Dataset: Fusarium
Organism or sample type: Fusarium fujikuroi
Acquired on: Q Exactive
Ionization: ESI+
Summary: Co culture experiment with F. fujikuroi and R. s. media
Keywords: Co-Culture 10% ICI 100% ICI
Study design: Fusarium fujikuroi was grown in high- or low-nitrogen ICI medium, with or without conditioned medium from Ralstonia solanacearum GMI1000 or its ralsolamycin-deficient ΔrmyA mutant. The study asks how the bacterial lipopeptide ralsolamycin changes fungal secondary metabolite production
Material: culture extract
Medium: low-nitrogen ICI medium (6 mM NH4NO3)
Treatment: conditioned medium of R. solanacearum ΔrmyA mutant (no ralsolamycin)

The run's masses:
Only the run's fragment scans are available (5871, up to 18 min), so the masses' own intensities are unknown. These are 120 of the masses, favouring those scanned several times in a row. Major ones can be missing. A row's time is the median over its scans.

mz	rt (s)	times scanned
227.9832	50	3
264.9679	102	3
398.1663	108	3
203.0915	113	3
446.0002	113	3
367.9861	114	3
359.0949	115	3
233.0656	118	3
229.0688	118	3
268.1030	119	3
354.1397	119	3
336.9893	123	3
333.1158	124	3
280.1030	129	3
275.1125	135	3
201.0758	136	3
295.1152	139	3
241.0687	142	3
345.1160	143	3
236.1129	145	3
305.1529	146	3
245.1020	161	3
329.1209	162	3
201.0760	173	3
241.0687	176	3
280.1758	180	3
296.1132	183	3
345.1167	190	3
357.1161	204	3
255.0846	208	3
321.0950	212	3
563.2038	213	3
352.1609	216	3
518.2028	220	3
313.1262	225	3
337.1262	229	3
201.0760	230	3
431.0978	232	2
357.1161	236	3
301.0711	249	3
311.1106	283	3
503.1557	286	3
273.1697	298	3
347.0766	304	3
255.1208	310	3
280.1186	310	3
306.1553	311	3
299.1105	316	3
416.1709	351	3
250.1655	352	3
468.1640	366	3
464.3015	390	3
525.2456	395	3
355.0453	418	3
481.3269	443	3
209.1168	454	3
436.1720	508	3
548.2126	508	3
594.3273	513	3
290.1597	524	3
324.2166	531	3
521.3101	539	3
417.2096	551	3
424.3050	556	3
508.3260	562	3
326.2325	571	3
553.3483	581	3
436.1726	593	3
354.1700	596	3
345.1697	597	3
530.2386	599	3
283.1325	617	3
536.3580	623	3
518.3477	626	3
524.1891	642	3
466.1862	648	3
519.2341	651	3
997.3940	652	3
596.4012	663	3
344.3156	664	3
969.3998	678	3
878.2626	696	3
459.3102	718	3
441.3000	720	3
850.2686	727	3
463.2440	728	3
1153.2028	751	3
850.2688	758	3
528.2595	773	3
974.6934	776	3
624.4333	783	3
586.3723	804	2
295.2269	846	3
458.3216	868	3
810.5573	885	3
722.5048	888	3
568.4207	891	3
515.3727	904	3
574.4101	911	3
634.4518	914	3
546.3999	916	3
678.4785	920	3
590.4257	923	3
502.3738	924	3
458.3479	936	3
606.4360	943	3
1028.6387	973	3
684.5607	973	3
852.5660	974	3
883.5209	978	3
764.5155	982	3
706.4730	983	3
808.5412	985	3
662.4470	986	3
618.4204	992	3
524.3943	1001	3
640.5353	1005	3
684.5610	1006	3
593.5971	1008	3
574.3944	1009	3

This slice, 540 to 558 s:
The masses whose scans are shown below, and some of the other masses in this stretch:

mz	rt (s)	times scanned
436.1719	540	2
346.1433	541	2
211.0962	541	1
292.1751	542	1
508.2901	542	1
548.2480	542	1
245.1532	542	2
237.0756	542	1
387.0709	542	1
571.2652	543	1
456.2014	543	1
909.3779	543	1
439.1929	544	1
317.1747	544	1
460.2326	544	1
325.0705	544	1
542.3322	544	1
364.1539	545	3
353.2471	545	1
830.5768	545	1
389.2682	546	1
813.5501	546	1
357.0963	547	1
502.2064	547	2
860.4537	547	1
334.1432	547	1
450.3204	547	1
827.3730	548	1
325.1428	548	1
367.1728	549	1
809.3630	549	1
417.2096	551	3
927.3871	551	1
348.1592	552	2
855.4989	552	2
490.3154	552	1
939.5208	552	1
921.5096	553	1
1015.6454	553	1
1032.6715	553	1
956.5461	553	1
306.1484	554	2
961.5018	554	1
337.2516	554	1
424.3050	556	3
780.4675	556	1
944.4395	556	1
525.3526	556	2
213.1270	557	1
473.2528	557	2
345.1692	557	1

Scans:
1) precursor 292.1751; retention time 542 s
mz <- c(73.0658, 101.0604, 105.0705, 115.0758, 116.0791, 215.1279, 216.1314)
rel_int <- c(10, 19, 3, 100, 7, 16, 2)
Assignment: Ion C13H26NO6+, likely [M+NH4]+ of C13H22O6; structure open.
Peaks: 73.0658: C4H9O+; 101.0604: C5H9O2+ (loss of C8H17NO4); 115.0758: C6H11O2+ (loss of C7H15NO4); 215.1279: C11H19O4+ (loss of C2H7NO2)

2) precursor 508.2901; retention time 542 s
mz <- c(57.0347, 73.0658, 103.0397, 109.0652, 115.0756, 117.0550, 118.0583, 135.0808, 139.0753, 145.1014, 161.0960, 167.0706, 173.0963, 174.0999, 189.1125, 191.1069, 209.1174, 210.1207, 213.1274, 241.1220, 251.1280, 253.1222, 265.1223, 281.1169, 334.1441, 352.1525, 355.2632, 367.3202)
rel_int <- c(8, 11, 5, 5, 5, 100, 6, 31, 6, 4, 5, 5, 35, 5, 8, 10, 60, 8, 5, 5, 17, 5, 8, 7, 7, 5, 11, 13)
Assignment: Ion C27H42NO8+, likely [M+NH4]+ of C27H38O8; structure open.
Peaks: 57.0347: C3H5O+; 73.0658: C4H9O+; 103.0397: C4H7O3+; 109.0652: C7H9O+; 115.0756: C6H11O2+; 117.0550: C5H9O3+; 135.0808: C9H11O+; 139.0753: C8H11O2+; 145.1014: C11H13+; 161.0960: C11H13O+; 167.0706: C9H11O3+; 173.0963: C12H13O+; 189.1125: C9H17O4+; 191.1069: C12H15O2+; 209.1174: C12H17O3+; 213.1274: C15H17O+; 251.1280: C14H19O4+; 253.1222: C17H17O2+; 265.1223: C18H17O2+; 355.2632: C24H35O2+ (loss of C3H7NO6)

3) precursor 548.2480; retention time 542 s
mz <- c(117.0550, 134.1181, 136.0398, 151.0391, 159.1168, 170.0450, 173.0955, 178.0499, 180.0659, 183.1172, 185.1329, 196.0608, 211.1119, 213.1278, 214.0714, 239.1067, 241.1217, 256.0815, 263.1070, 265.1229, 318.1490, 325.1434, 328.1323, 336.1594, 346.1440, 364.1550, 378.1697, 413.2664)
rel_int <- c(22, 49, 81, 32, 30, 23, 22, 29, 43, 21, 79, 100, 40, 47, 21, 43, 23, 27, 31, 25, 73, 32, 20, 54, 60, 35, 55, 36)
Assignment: Ion C28H38NO10+, likely [M+H]+ of C28H37NO10; structure open.
Peaks: 117.0550: C5H9O3+; 134.1181: C6H16NO2+; 136.0398: C7H6NO2+; 151.0391: C8H7O3+; 159.1168: C12H15+; 170.0450: C7H8NO4+; 178.0499: C9H8NO3+; 180.0659: C9H10NO3+; 183.1172: C14H15+; 185.1329: C14H17+; 196.0608: C9H10NO4+; 211.1119: C15H15O+; 213.1278: C15H17O+; 214.0714: C9H12NO5+; 239.1067: C16H15O2+; 256.0815: C11H14NO6+; 263.1070: C18H15O2+; 265.1229: C18H17O2+; 325.1434: C20H21O4+; 328.1323: C19H20O5+•; 336.1594: C21H22NO3+; 346.1440: C19H22O6+•; 378.1697: C20H26O7+•

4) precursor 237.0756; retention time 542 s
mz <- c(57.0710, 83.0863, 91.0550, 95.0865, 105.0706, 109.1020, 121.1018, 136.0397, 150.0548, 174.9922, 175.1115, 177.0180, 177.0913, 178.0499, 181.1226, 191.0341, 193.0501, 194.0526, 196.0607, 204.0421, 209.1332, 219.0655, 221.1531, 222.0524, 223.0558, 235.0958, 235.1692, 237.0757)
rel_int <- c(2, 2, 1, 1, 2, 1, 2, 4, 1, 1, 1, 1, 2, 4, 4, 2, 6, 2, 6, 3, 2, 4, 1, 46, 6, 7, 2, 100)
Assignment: Ion C12H13O5+, likely [M+H]+ of C12H12O5; structure open.
Peaks: 57.0710: C4H9+ (loss of C8H4O5); 193.0501: C10H9O4+ (loss of C2H4O); 219.0655: C12H11O4+ (loss of H2O); 222.0524: C11H10O5+•; 237.0757: C12H13O5+ (precursor)

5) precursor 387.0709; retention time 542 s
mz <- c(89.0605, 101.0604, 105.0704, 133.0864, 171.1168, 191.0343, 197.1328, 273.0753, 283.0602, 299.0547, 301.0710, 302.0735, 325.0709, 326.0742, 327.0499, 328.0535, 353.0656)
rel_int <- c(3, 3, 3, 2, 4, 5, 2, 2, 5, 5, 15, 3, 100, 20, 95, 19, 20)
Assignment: Ion C19H15O9+, likely [M+H]+ of C19H14O9; structure open.
Candidates for C19H14O9 [M+H]+, with the chance of each: Stictic acid, COc1cc(C)c2c(c1C=O)Oc1c(c(C)c(O)c3c1C(O)OC3=O)OC2=O (12%); something else (88%)
Peaks: 191.0343: C10H7O4+ (loss of C9H8O5); 283.0602: C16H11O5+ (loss of C3H4O4); 301.0710: C16H13O6+ (loss of C3H2O3); 325.0709: C18H13O6+ (loss of CH2O3); 327.0499: C17H11O7+ (loss of C2H4O2)

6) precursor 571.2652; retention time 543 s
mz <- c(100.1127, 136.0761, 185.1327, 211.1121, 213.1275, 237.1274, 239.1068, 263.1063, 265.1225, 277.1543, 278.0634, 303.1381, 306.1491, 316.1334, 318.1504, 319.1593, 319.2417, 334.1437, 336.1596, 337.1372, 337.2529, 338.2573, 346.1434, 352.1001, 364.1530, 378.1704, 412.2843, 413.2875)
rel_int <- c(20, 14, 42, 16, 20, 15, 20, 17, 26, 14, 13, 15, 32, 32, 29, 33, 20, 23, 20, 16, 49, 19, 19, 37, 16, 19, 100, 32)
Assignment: Small ions: 136.0761 C8H10NO+, 100.1127 C6H14N+. No formula scored well. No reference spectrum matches.

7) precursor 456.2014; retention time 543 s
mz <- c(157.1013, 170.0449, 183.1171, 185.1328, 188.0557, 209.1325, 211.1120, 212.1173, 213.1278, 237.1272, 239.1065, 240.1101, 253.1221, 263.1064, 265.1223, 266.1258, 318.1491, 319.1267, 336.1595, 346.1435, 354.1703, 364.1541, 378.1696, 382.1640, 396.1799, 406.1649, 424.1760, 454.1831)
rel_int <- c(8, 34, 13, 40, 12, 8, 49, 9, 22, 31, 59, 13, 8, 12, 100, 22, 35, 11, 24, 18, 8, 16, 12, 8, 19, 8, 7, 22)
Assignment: Ion C25H30NO7+, likely [M+H]+ of C25H29NO7; structure open.
Peaks: 157.1013: C12H13+; 170.0449: C7H8NO4+; 183.1171: C14H15+; 185.1328: C14H17+; 188.0557: C7H10NO5+; 209.1325: C16H17+; 211.1120: C15H15O+; 213.1278: C15H17O+; 237.1272: C17H17O+; 239.1065: C16H15O2+; 253.1221: C17H17O2+; 265.1223: C18H17O2+ (loss of C7H13NO5); 318.1491: C21H20NO2+ (loss of C4H10O5); 336.1595: C21H22NO3+ (loss of C4H8O4); 346.1435: C22H20NO3+; 354.1703: C21H24NO4+ (loss of C4H6O3); 364.1541: C22H22NO4+ (loss of C3H8O3); 378.1696: C20H26O7+•; 406.1649: C24H24NO5+; 424.1760: C24H26NO6+ (loss of CH4O)

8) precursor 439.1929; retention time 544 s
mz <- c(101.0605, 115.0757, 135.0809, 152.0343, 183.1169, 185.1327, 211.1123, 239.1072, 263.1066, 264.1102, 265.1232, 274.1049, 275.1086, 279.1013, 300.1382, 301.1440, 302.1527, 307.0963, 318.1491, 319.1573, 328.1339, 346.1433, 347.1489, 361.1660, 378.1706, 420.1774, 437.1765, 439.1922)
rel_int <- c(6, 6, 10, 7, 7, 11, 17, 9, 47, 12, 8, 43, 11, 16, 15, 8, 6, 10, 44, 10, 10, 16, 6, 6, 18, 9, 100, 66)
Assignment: Small ions: 135.0809 C9H11O+, 115.0757 C6H11O2+, 101.0605 C5H9O2+. No formula scored well. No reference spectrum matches.

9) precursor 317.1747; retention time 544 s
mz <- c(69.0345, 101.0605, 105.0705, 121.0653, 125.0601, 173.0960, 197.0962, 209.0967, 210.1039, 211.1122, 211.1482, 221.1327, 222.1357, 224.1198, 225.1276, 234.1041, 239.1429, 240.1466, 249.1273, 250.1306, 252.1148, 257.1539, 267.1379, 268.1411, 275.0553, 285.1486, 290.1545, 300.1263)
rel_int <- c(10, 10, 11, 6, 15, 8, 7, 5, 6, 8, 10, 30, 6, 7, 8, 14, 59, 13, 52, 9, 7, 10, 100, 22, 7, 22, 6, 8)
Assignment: Ion C19H25O4+, likely [M+H]+ of C19H24O4; structure open.
Peaks: 69.0345: C4H5O+; 101.0605: C5H9O2+; 105.0705: C8H9+; 121.0653: C8H9O+ (loss of C11H16O3); 125.0601: C7H9O2+ (loss of C12H16O2); 173.0960: C12H13O+ (loss of C7H12O3); 197.0962: C14H13O+ (loss of C5H12O3); 211.1122: C15H15O+ (loss of C4H10O3); 211.1482: C16H19+ (loss of C3H6O4); 221.1327: C17H17+; 225.1276: C16H17O+ (loss of C3H8O3); 234.1041: C17H14O+•; 239.1429: C17H19O+ (loss of C2H6O3); 249.1273: C18H17O+; 257.1539: C17H21O2+ (loss of C2H4O2); 267.1379: C18H19O2+; 285.1486: C18H21O3+ (loss of CH4O)

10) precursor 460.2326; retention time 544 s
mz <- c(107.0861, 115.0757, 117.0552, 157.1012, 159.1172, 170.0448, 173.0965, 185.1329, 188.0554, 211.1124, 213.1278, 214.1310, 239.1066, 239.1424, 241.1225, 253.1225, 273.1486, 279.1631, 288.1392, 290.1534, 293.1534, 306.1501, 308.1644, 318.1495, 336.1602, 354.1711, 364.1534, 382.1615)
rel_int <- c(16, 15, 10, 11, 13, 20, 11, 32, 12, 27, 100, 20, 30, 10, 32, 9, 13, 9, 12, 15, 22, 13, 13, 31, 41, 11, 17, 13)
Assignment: [M+H]+ of C25H33NO7; a weak lead is Lankacidin C, CC(=O)C(=O)NC1C=C(C)C=CC(O)CC=C(C)C=CC(O)CC2OC(=O)C1(C)C(=O)C2C or something close to it.
Candidates for C25H33NO7 [M+H]+, with the chance of each: Lankacidin C, CC(=O)C(=O)NC1C=C(C)C=CC(O)CC=C(C)C=CC(O)CC2OC(=O)C1(C)C(=O)C2C (43%); something else (57%)
Peaks: 107.0861: C8H11+; 115.0757: C6H11O2+; 117.0552: C5H9O3+; 157.1012: C12H13+; 159.1172: C12H15+; 170.0448: C7H8NO4+; 173.0965: C12H13O+; 185.1329: C14H17+; 188.0554: C7H10NO5+; 211.1124: C15H15O+; 213.1278: C15H17O+; 239.1066: C16H15O2+; 241.1225: C16H17O2+; 253.1225: C17H17O2+; 273.1486: C17H21O3+ (loss of C8H13NO4); 290.1534: C17H22O4+•; 293.1534: C20H21O2+ (loss of C5H13NO5); 308.1644: C20H22NO2+ (loss of C5H12O5); 354.1711: C21H24NO4+ (loss of C4H10O3); 364.1534: C19H24O7+•

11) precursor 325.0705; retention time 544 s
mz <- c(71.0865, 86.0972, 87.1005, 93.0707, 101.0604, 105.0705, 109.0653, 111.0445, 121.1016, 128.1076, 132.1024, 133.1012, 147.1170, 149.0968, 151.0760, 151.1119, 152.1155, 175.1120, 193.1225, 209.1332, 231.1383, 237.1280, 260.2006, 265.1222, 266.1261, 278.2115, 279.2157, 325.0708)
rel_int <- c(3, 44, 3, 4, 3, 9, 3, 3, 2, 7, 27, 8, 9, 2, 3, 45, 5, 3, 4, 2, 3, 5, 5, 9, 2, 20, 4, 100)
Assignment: Small ions: 132.1024 C6H14NO2+, 128.1076 C7H14NO+, 121.1016 C9H13+, 111.0445 C6H7O2+, 109.0653 C7H9O+, 105.0705 C8H9+, 101.0604 C5H9O2+, 93.0707 C7H9+, 86.0972 C5H12N+, 71.0865 C5H11+. No formula scored well. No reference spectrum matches.

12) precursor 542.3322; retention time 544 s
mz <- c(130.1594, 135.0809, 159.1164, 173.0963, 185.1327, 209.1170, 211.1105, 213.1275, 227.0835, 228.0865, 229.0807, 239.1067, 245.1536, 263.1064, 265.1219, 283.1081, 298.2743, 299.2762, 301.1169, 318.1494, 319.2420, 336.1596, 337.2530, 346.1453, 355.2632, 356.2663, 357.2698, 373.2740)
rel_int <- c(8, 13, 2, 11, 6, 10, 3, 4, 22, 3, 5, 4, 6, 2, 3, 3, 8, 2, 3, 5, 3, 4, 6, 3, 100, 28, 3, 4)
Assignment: Best ion formula, uncertain: C28H48NO9+. Another ion of the same compound would help confirm this. Much of the strong signal is not assigned to this ion.

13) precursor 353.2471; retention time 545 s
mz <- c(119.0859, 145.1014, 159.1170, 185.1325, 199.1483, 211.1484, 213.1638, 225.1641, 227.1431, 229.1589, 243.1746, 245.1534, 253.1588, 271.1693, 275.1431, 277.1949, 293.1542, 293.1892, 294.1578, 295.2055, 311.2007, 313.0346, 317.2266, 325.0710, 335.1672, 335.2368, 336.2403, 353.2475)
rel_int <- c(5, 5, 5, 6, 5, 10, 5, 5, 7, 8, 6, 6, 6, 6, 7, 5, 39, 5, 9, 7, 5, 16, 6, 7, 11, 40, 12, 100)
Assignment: Composition C24H33O2+; not identified further. Possibly formed in the source.
Peaks: 119.0859: C9H11+; 145.1014: C11H13+; 159.1170: C12H15+ (loss of C12H18O2); 185.1325: C14H17+ (loss of C10H16O2); 199.1483: C15H19+ (loss of C9H14O2); 211.1484: C16H19+ (loss of C8H14O2); 213.1638: C16H21+ (loss of C8H12O2); 225.1641: C17H21+ (loss of C7H12O2); 227.1431: C16H19O+ (loss of C8H14O); 229.1589: C16H21O+ (loss of C8H12O); 243.1746: C17H23O+ (loss of C7H10O); 245.1534: C16H21O2+ (loss of C8H12); 253.1588: C18H21O+ (loss of C6H12O); 271.1693: C18H23O2+ (loss of C6H10); 277.1949: C21H25+ (loss of C3H8O2); 295.2055: C21H27O+ (loss of C3H6O); 311.2007: C21H27O2+ (loss of C3H6); 317.2266: C24H29+ (loss of 2 H2O); 335.2368: C24H31O+ (loss of H2O); 353.2475: C24H33O2+ (precursor)

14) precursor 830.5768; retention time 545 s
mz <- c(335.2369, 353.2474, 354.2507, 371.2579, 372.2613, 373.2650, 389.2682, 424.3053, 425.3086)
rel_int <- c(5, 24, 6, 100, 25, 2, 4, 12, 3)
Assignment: [2M+NH4]+ of C24H38O5; probably 3-Dehydrocholic acid, CC(CCC(=O)O)C1CCC2C3C(O)CC4CC(=O)CCC4(C)C3CC(O)C12C or a near isomer. Another ion of the same compound would help confirm this.
Peaks: 335.2369: C24H31O+; 353.2474: C24H33O2+; 371.2579: C24H35O3+

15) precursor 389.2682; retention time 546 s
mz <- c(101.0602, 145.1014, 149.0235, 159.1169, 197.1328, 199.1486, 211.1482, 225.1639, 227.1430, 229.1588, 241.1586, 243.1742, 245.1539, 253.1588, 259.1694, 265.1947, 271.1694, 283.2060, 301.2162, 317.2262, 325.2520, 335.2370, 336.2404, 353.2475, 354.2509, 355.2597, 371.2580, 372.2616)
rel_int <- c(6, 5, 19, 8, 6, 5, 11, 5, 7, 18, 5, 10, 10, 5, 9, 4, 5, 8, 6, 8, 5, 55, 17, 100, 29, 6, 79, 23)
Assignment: Appears at about the same time as scan 14, and together they fit one molecule, C24H38O5, as [2M+NH4]+ there and [M+H-H2O]+ here. That would make the ion C24H37O4+.
Peaks: 101.0602: C5H9O2+; 145.1014: C11H13+; 149.0235: C8H5O3+; 159.1169: C12H15+; 197.1328: C15H17+ (loss of C9H20O4); 199.1486: C15H19+ (loss of C9H18O4); 211.1482: C16H19+ (loss of C8H18O4); 225.1639: C17H21+ (loss of C7H16O4); 227.1430: C16H19O+ (loss of C8H18O3); 229.1588: C16H21O+ (loss of C8H16O3); 241.1586: C17H21O+ (loss of C7H16O3); 243.1742: C17H23O+ (loss of C7H14O3); 245.1539: C16H21O2+ (loss of C8H16O2); 259.1694: C17H23O2+ (loss of C7H14O2); 271.1694: C18H23O2+ (loss of C6H14O2); 283.2060: C20H27O+ (loss of C4H10O3); 301.2162: C20H29O2+ (loss of C4H8O2); 317.2262: C24H29+; 335.2370: C24H31O+ (loss of 3 H2O); 353.2475: C24H33O2+ (loss of 2 H2O); 371.2580: C24H35O3+ (loss of H2O)

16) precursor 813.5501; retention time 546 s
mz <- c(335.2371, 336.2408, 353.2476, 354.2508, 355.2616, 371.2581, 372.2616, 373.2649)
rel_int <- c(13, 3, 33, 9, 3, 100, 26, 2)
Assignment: Comes out with scan 14, and the two masses fit one molecule, C24H38O5, as [2M+NH4]+ there and [2M+H]+ here. That would make the ion C48H77O10+.
Peaks: 335.2371: C24H31O+; 353.2476: C24H33O2+; 371.2581: C24H35O3+

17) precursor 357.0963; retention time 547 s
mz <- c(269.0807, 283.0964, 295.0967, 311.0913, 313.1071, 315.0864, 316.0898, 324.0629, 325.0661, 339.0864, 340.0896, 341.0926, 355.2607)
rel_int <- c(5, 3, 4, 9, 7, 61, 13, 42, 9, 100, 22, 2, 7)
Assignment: Ion C19H17O7+, likely [M+H]+ of C19H16O7; structure open.
Peaks: 269.0807: C16H13O4+ (loss of C3H4O3); 295.0967: C18H15O4+ (loss of CH2O3); 311.0913: C18H15O5+ (loss of CH2O2); 313.1071: C18H17O5+ (loss of CO2); 315.0864: C17H15O6+ (loss of C2H2O); 324.0629: C18H12O6+•; 339.0864: C19H15O6+ (loss of H2O)

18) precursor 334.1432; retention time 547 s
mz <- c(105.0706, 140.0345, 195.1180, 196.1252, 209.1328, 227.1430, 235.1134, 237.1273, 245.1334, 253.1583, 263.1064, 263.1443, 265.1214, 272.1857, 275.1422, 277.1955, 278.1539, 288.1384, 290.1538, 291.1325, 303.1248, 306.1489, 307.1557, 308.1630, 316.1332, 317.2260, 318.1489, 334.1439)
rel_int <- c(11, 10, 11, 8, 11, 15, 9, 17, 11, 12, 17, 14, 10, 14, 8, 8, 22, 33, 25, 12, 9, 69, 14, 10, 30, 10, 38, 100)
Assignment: Composition C21H20NO3+; not identified further.
Peaks: 105.0706: C8H9+; 140.0345: C6H6NO3+ (loss of C15H14); 195.1180: C15H15+ (loss of C6H5NO3); 196.1252: C15H16+•; 209.1328: C16H17+ (loss of C5H3NO3); 235.1134: C17H15O+ (loss of C4H5NO2); 237.1273: C17H17O+ (loss of C4H3NO2); 245.1334: C19H17+ (loss of C2H3NO3); 263.1064: C18H15O2+ (loss of C3H5NO); 263.1443: C19H19O+ (loss of C2HNO2); 278.1539: C19H20NO+ (loss of C2O2); 288.1384: C20H18NO+ (loss of CH2O2); 290.1538: C20H20NO+ (loss of CO2); 306.1489: C20H20NO2+ (loss of CO); 316.1332: C21H18NO2+ (loss of H2O); 334.1439: C21H20NO3+ (precursor)

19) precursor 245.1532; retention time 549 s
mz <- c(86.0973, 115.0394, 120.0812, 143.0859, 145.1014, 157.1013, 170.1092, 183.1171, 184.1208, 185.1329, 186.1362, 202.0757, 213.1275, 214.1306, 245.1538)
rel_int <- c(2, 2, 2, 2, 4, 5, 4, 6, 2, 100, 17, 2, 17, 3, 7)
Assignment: Composition C16H21O2+; not identified further. Possibly formed in the source.
Peaks: 157.1013: C12H13+ (loss of C4H8O2); 183.1171: C14H15+ (loss of C2H6O2); 185.1329: C14H17+ (loss of C2H4O2); 213.1275: C15H17O+ (loss of CH4O); 245.1538: C16H21O2+ (precursor)

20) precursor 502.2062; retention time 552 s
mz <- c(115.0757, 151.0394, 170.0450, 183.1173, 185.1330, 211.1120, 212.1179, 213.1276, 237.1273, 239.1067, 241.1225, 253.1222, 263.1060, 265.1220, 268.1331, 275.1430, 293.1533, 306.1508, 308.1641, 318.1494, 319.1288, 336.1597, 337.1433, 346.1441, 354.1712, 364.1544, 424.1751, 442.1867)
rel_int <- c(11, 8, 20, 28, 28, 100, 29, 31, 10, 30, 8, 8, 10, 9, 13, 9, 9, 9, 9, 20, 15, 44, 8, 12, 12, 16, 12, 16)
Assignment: Ion C26H32NO9+, likely [M+H]+ of C26H31NO9; structure open.
Peaks: 115.0757: C6H11O2+; 151.0394: C8H7O3+; 170.0450: C7H8NO4+; 183.1173: C14H15+; 185.1330: C14H17+; 211.1120: C15H15O+; 213.1276: C15H17O+; 237.1273: C17H17O+; 239.1067: C16H15O2+; 241.1225: C16H17O2+; 253.1222: C17H17O2+; 268.1331: C17H18NO2+; 275.1430: C20H19O+; 306.1508: C20H20NO2+ (loss of C6H12O7); 318.1494: C21H20NO2+ (loss of C5H12O7); 319.1288: C13H21NO8+•; 336.1597: C21H22NO3+ (loss of C5H10O6); 337.1433: C21H21O4+ (loss of C5H11NO5); 354.1712: C21H24NO4+ (loss of C5H8O5); 364.1544: C22H22NO4+ (loss of C4H10O5); 442.1867: C24H28NO7+ (loss of C2H4O2)

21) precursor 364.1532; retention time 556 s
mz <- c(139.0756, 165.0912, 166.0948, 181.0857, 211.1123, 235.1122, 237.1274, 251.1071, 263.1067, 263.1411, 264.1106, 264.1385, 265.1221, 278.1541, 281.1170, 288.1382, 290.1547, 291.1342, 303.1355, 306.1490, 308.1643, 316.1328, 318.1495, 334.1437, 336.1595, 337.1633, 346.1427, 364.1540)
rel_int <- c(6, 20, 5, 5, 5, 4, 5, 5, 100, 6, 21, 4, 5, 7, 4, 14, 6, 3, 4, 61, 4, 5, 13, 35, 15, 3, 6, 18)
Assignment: Composition C22H22NO4+; not identified further.
Peaks: 139.0756: C8H11O2+; 165.0912: C10H13O2+ (loss of C12H9NO2); 181.0857: C10H13O3+ (loss of C12H9NO); 211.1123: C15H15O+ (loss of C7H7NO3); 235.1122: C17H15O+ (loss of C5H7NO3); 237.1274: C17H17O+ (loss of C5H5NO3); 251.1071: C17H15O2+ (loss of C5H7NO2); 263.1067: C18H15O2+ (loss of C4H7NO2); 265.1221: C18H17O2+ (loss of C4H5NO2); 278.1541: C19H20NO+ (loss of C3H2O3); 288.1382: C20H18NO+ (loss of C2H4O3); 290.1547: C20H20NO+ (loss of C2H2O3); 306.1490: C20H20NO2+ (loss of C2H2O2); 308.1643: C20H22NO2+ (loss of C2O2); 318.1495: C21H20NO2+ (loss of CH2O2); 334.1437: C21H20NO3+ (loss of CH2O); 336.1595: C21H22NO3+ (loss of CO); 364.1540: C22H22NO4+ (precursor)

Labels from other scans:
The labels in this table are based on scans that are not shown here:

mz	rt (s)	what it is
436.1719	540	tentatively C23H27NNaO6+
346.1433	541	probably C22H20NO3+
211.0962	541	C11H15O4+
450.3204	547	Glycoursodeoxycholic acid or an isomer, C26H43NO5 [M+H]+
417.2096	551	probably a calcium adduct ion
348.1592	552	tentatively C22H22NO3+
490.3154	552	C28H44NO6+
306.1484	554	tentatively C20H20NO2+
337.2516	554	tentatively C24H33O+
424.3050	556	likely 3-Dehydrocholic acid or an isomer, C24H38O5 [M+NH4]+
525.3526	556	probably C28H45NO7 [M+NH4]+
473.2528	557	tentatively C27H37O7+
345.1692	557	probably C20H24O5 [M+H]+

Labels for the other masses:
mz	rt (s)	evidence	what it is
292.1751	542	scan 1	probably C13H22O6 [M+NH4]+
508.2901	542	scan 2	probably C27H38O8 [M+NH4]+
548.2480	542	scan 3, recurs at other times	probably C28H37NO10 [M+H]+ (perhaps background, or a peak's tail)
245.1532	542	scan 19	C16H21O2+
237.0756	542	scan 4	probably C12H12O5 [M+H]+
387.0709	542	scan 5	probably C19H14O9 [M+H]+
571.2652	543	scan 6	unknown
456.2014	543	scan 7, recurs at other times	probably C25H29NO7 [M+H]+ (perhaps background, or a peak's tail)
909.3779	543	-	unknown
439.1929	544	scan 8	unknown
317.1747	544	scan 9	probably C19H24O4 [M+H]+
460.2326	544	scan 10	tentatively Lankacidin C or an isomer, C25H33NO7 [M+H]+
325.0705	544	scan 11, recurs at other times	unknown (perhaps background, or a peak's tail)
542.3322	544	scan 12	tentatively C28H48NO9+ (the spectrum may be mixed)
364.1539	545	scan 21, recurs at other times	C22H22NO4+ (perhaps background, or a peak's tail)
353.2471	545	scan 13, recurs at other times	C24H33O2+ (perhaps background, or a peak's tail)
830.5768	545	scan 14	likely 3-Dehydrocholic acid or an isomer, C24H38O5 [2M+NH4]+
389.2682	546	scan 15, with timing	probably [M+H-H2O]+ of the molecule that gives 830.5768 (likely 3-Dehydrocholic acid or an isomer)
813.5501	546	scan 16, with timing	probably [2M+H]+ of the molecule that gives 830.5768 (likely 3-Dehydrocholic acid or an isomer)
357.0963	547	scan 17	probably C19H16O7 [M+H]+
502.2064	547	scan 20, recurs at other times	probably C26H31NO9 [M+H]+ (perhaps background, or a peak's tail)
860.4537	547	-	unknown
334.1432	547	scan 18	C21H20NO3+
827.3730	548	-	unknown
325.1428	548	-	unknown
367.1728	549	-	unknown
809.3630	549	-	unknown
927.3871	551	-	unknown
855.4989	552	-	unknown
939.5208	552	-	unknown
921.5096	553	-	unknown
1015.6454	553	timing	probably [2M+H]+ of the molecule that gives 525.3526 (C28H45NO7)
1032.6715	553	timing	probably [2M+NH4]+ of the molecule that gives 525.3526 (C28H45NO7)
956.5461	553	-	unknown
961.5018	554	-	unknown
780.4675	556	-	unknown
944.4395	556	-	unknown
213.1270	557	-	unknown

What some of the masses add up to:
- At 545 s, 3 masses probably come from one molecule, likely 3-Dehydrocholic acid or an isomer (C24H38O5): 830.5768 [2M+NH4]+, 389.2682 [M+H-H2O]+ and 813.5501 [2M+H]+.
- At 556 s, 3 masses probably come from one molecule, C28H45NO7: 525.3526 [M+NH4]+, 1015.6454 [2M+H]+ and 1032.6715 [2M+NH4]+.